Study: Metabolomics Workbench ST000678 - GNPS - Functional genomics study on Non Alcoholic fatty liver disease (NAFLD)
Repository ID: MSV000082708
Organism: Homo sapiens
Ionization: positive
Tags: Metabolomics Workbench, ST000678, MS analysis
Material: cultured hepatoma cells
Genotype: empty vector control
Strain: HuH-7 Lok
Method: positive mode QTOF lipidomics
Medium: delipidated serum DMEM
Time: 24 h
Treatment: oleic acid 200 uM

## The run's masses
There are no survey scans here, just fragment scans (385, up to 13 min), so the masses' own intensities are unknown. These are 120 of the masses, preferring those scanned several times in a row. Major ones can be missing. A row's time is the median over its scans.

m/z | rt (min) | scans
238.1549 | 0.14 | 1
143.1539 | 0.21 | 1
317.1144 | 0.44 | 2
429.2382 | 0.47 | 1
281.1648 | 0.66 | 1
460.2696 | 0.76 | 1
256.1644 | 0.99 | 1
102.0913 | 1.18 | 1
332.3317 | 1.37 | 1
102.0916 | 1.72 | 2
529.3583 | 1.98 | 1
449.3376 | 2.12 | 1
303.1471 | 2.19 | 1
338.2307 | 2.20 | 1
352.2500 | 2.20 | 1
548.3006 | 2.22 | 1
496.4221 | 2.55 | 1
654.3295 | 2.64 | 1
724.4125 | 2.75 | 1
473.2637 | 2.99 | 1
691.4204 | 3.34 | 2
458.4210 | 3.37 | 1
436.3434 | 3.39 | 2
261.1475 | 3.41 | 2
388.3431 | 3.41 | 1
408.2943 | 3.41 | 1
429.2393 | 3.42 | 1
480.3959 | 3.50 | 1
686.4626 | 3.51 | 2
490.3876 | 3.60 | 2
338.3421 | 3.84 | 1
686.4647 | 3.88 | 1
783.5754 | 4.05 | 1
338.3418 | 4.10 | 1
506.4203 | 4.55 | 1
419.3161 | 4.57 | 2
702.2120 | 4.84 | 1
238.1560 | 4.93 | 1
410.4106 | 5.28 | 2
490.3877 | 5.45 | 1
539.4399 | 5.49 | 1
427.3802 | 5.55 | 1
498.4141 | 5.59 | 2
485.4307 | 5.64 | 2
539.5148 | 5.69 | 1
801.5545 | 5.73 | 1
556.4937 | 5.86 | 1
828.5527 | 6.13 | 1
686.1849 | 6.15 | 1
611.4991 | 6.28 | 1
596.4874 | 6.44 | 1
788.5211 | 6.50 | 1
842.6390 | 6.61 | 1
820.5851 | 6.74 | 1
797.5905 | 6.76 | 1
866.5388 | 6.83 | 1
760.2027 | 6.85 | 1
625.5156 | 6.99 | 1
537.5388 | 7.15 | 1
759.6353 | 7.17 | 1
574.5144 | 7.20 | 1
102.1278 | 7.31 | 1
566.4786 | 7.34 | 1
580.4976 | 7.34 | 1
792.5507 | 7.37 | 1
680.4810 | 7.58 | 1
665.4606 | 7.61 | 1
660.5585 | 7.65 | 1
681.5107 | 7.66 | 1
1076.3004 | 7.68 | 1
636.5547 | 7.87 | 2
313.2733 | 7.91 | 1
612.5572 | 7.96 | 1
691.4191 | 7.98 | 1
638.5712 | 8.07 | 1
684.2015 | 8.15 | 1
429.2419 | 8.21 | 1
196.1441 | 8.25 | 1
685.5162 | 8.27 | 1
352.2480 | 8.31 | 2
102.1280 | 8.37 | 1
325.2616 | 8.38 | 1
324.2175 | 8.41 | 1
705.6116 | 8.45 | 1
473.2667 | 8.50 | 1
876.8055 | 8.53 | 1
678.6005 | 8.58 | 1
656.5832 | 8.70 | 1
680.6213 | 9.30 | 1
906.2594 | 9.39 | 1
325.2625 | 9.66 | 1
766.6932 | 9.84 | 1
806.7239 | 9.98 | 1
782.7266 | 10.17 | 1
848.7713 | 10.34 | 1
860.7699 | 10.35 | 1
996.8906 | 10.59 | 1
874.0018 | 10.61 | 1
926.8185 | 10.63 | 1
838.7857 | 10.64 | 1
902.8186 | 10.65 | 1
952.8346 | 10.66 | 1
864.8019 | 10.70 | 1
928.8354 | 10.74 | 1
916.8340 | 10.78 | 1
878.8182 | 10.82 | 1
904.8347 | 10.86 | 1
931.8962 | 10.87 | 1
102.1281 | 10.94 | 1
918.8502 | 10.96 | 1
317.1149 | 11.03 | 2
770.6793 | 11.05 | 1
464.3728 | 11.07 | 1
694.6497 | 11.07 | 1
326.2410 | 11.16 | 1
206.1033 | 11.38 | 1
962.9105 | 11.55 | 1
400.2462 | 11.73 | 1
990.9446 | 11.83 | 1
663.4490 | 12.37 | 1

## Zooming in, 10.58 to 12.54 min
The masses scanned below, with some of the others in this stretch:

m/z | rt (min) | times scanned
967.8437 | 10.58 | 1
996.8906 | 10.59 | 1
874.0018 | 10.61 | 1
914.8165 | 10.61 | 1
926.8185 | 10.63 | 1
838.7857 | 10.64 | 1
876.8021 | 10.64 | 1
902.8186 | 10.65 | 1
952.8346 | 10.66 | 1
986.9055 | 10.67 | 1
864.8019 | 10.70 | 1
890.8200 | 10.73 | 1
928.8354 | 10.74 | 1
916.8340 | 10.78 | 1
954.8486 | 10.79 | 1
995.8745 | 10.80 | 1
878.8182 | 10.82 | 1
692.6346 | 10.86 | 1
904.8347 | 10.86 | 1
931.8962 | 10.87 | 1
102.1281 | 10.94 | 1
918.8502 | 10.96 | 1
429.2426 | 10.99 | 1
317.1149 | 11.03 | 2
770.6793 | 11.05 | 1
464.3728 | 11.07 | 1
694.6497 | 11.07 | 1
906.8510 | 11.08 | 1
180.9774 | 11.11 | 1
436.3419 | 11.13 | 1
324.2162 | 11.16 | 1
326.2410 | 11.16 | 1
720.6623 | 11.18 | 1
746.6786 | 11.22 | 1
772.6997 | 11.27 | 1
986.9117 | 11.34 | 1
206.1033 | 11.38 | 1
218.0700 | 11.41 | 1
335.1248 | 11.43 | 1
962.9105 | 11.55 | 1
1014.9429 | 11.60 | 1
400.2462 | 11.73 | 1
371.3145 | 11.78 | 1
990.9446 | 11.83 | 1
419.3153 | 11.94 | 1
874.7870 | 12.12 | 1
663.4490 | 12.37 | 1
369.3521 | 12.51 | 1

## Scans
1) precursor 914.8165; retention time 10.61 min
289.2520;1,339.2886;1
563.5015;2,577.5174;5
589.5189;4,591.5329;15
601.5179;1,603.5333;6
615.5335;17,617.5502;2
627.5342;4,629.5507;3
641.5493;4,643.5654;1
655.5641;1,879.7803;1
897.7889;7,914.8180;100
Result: Lipid: TG 55:4 (C58H104O6, [M+NH4]+).
Annotated peaks:
914.8180 C58H108NO6+ (precursor)
897.7889 C58H105O6+
879.7803 C58H103O5+
655.5641 C43H75O4+
643.5654 C42H75O4+
641.5493 C42H73O4+
629.5507 C41H73O4+
627.5342 C41H71O4+
617.5502 C40H73O4+
615.5335 C40H71O4+
603.5333 C39H71O4+
601.5179 C39H69O4+
591.5329 C38H71O4+
589.5189 C38H69O4+
577.5174 C37H69O4+
563.5015 C36H67O4+
339.2886 C21H39O3+
289.2520 C20H33O+

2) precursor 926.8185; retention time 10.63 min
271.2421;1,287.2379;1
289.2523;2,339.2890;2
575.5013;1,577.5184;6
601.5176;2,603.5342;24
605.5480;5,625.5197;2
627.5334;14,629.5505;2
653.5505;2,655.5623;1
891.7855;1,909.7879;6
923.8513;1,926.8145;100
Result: Level 3: TG 56:5 | C59H104O6 | [M+NH4]+.
Annotated peaks:
926.8145 C59H108NO6+ (precursor)
909.7879 C59H105O6+
653.5505 C43H73O4+
629.5505 C41H73O4+
627.5334 C41H71O4+
625.5197 C41H69O4+
605.5480 C39H73O4+
603.5342 C39H71O4+
601.5176 C39H69O4+
577.5184 C37H69O4+
339.2890 C21H39O3+
289.2523 C20H33O+
271.2421 C20H31+

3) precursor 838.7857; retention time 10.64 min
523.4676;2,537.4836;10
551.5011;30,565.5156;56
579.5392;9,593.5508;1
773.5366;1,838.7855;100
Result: [M+NH4]+ of TG 49:0, C52H100O6 (rule-based lipid annotation).
Annotated peaks:
838.7855 C52H104NO6+ (precursor)
565.5156 C36H69O4+
551.5011 C35H67O4+
537.4836 C34H65O4+

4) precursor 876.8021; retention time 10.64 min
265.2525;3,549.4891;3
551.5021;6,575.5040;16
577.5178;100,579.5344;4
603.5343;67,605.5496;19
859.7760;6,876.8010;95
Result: triacylglycerol; TG 52:2; C55H102O6; [M+NH4]+.
Annotated peaks:
876.8010 C55H106NO6+ (precursor)
605.5496 C39H73O4+
603.5343 C39H71O4+
579.5344 C37H71O4+
577.5178 C37H69O4+
575.5040 C37H67O4+
551.5021 C35H67O4+

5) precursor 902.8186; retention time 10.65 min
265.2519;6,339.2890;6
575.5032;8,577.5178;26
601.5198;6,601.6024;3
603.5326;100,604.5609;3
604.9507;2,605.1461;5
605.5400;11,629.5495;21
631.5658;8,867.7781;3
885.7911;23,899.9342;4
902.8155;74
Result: Level 3: TG 54:3 | C57H104O6 | [M+NH4]+.
Annotated peaks:
902.8155 C57H108NO6+ (precursor)
885.7911 C57H105O6+
631.5658 C41H75O4+
629.5495 C41H73O4+
603.5326 C39H71O4+
577.5178 C37H69O4+
575.5032 C37H67O4+
339.2890 C21H39O3+
265.2519 C18H33O+

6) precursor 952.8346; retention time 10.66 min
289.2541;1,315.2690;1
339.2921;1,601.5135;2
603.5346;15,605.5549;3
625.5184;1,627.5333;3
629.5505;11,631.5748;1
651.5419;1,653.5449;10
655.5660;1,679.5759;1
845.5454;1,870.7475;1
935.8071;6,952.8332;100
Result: The ion is C61H110NO6+.
Annotated peaks:
952.8332 C61H110NO6+ (precursor)
935.8071 C61H107O6+
870.7475 C55H100NO6+
655.5660 C43H75O4+
653.5449 C43H73O4+
629.5505 C41H73O4+
627.5333 C41H71O4+
625.5184 C41H69O4+

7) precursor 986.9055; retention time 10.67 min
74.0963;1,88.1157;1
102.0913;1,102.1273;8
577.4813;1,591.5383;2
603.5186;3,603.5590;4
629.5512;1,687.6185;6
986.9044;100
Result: Best ion formula, uncertain: C63H118NO6+. The selected precursor is its M+2 isotope peak.

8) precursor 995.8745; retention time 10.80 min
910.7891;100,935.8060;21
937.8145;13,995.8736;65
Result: The ion is C63H115N2O6+. This ion alone may not settle the call.

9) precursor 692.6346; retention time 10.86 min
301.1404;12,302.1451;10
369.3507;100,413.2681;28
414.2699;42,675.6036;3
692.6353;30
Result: Fragments are those of a cholesteryl ester. Mass fits CE 20:3, C47H78O2, as [M+NH4]+.
Annotated peaks:
692.6353 C47H82NO2+ (precursor)
369.3507 C27H45+

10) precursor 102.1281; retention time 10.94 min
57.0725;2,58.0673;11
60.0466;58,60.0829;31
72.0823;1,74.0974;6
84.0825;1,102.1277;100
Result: Best ion formula, uncertain: C6H16N+.

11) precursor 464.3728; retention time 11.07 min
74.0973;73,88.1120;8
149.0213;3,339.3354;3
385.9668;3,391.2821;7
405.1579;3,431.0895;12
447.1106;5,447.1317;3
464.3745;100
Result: Best ion formula, uncertain: C28H50NO4+. A better scan would help confirm this.

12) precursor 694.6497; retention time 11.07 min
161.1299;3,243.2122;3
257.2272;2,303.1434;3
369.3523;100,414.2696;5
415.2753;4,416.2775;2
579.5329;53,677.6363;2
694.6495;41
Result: Formula only (level 4): ion C47H84NO2+; adduct uncertain.
Annotated peaks:
694.6495 C47H84NO2+ (precursor)
579.5329 C40H69NO+•

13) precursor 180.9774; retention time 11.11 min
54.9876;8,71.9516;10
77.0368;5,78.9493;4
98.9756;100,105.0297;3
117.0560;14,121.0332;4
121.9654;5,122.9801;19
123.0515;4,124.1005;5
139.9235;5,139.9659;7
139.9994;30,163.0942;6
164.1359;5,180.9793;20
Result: Likely inorganic or metal-containing ion.

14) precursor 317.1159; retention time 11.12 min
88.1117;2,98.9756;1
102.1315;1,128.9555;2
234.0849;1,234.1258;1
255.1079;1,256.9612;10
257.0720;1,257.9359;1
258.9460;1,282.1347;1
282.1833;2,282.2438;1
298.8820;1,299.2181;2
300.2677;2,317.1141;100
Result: Small ions: 88.1117 C5H14N+.

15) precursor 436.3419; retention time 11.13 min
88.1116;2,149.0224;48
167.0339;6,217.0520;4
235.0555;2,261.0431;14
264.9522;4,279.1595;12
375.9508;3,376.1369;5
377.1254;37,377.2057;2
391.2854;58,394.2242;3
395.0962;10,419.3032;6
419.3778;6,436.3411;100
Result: The ion is C26H46NO4+. A better scan would help confirm this.

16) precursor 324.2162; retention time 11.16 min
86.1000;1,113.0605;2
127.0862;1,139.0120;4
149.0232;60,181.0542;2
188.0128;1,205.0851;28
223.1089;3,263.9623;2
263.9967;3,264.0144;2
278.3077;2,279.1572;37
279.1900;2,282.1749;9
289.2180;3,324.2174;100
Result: The ion is C18H30NO4+. A better scan would help confirm this.
Annotated peaks:
324.2174 C18H30NO4+ (precursor)
279.1572 C16H23O4+
149.0232 C8H5O3+

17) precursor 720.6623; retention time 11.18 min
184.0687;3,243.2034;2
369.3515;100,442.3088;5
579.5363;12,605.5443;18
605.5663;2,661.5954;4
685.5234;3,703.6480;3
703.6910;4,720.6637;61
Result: Lipid: CE 22:3 (C49H82O2, [M+NH4]+).
Annotated peaks:
720.6637 C49H86NO2+ (precursor)
579.5363 C40H69NO+•
369.3515 C27H45+

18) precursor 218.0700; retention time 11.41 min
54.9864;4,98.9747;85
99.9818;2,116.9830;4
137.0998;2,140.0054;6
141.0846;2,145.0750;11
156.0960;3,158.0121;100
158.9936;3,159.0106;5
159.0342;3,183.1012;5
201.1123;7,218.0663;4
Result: Reads as calcium adduct ion (CaC7H16NO4+).

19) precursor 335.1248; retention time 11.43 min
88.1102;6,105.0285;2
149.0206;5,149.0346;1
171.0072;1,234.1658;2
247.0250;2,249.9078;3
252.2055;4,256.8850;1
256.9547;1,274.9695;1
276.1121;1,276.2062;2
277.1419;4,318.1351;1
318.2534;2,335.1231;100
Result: Best ion formula, uncertain: C19H20NaO4+. This ion alone may not settle the call.

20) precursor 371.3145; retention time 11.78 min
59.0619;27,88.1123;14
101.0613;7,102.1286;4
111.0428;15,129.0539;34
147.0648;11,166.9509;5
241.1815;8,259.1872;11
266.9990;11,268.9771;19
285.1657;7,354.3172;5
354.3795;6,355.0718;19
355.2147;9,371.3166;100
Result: The ion is C22H43O4+. A better scan would help confirm this.

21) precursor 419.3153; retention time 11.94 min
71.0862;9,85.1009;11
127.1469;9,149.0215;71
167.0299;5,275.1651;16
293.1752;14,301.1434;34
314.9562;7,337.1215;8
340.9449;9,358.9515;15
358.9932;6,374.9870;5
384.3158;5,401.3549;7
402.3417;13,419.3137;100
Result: Likely formula C26H42O4 ([M+H]+, ion C26H43O4+).

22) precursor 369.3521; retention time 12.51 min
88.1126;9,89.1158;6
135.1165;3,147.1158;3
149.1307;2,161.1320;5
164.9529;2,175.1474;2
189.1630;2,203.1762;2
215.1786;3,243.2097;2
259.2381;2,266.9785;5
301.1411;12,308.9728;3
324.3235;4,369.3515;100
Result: The ion is C27H45+.

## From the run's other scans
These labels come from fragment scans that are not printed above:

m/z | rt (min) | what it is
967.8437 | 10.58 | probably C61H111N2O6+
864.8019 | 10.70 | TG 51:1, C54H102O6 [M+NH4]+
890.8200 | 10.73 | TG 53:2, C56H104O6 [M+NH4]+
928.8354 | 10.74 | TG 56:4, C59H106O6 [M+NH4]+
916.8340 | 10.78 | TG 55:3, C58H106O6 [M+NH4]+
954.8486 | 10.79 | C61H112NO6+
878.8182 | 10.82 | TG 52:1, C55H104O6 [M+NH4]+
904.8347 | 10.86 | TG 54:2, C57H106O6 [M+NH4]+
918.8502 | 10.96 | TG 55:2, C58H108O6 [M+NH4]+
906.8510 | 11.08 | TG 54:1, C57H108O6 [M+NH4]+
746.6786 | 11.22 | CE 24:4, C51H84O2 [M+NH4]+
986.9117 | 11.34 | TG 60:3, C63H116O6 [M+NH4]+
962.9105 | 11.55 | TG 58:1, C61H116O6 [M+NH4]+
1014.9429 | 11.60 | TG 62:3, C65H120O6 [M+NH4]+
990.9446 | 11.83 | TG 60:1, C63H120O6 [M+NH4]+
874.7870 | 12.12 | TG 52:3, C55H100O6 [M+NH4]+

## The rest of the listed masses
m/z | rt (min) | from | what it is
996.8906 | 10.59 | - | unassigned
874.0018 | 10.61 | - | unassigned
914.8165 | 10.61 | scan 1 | TG 55:4, C58H104O6 [M+NH4]+
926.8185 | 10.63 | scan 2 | TG 56:5, C59H104O6 [M+NH4]+
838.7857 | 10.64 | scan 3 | TG 49:0, C52H100O6 [M+NH4]+
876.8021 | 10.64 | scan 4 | TG 52:2, C55H102O6 [M+NH4]+
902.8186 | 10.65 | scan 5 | TG 54:3, C57H104O6 [M+NH4]+
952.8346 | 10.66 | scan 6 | C61H110NO6+
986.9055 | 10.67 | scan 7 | perhaps an isotope peak of C63H118NO6+
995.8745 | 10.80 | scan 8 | probably C63H115N2O6+
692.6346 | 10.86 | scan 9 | CE 20:3, C47H78O2 [M+NH4]+
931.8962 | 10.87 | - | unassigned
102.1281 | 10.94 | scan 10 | tentatively C6H16N+
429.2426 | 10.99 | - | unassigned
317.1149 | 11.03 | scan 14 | unassigned
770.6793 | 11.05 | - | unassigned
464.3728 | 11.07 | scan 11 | tentatively C28H50NO4+
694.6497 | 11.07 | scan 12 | C47H84NO2+
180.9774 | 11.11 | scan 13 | probably an inorganic or metal-containing ion
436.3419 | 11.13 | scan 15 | probably C26H46NO4+
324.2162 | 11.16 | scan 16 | probably C18H30NO4+
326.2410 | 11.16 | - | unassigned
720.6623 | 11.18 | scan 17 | CE 22:3, C49H82O2 [M+NH4]+
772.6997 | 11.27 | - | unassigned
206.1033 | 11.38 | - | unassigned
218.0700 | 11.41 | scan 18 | probably a calcium adduct ion
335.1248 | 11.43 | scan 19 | tentatively C19H20NaO4+
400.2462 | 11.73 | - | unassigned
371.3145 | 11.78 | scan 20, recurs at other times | probably C22H43O4+ (perhaps background, or a peak's tail)
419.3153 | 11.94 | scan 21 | probably C26H42O4 [M+H]+
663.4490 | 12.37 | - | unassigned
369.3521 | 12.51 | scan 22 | probably C27H45+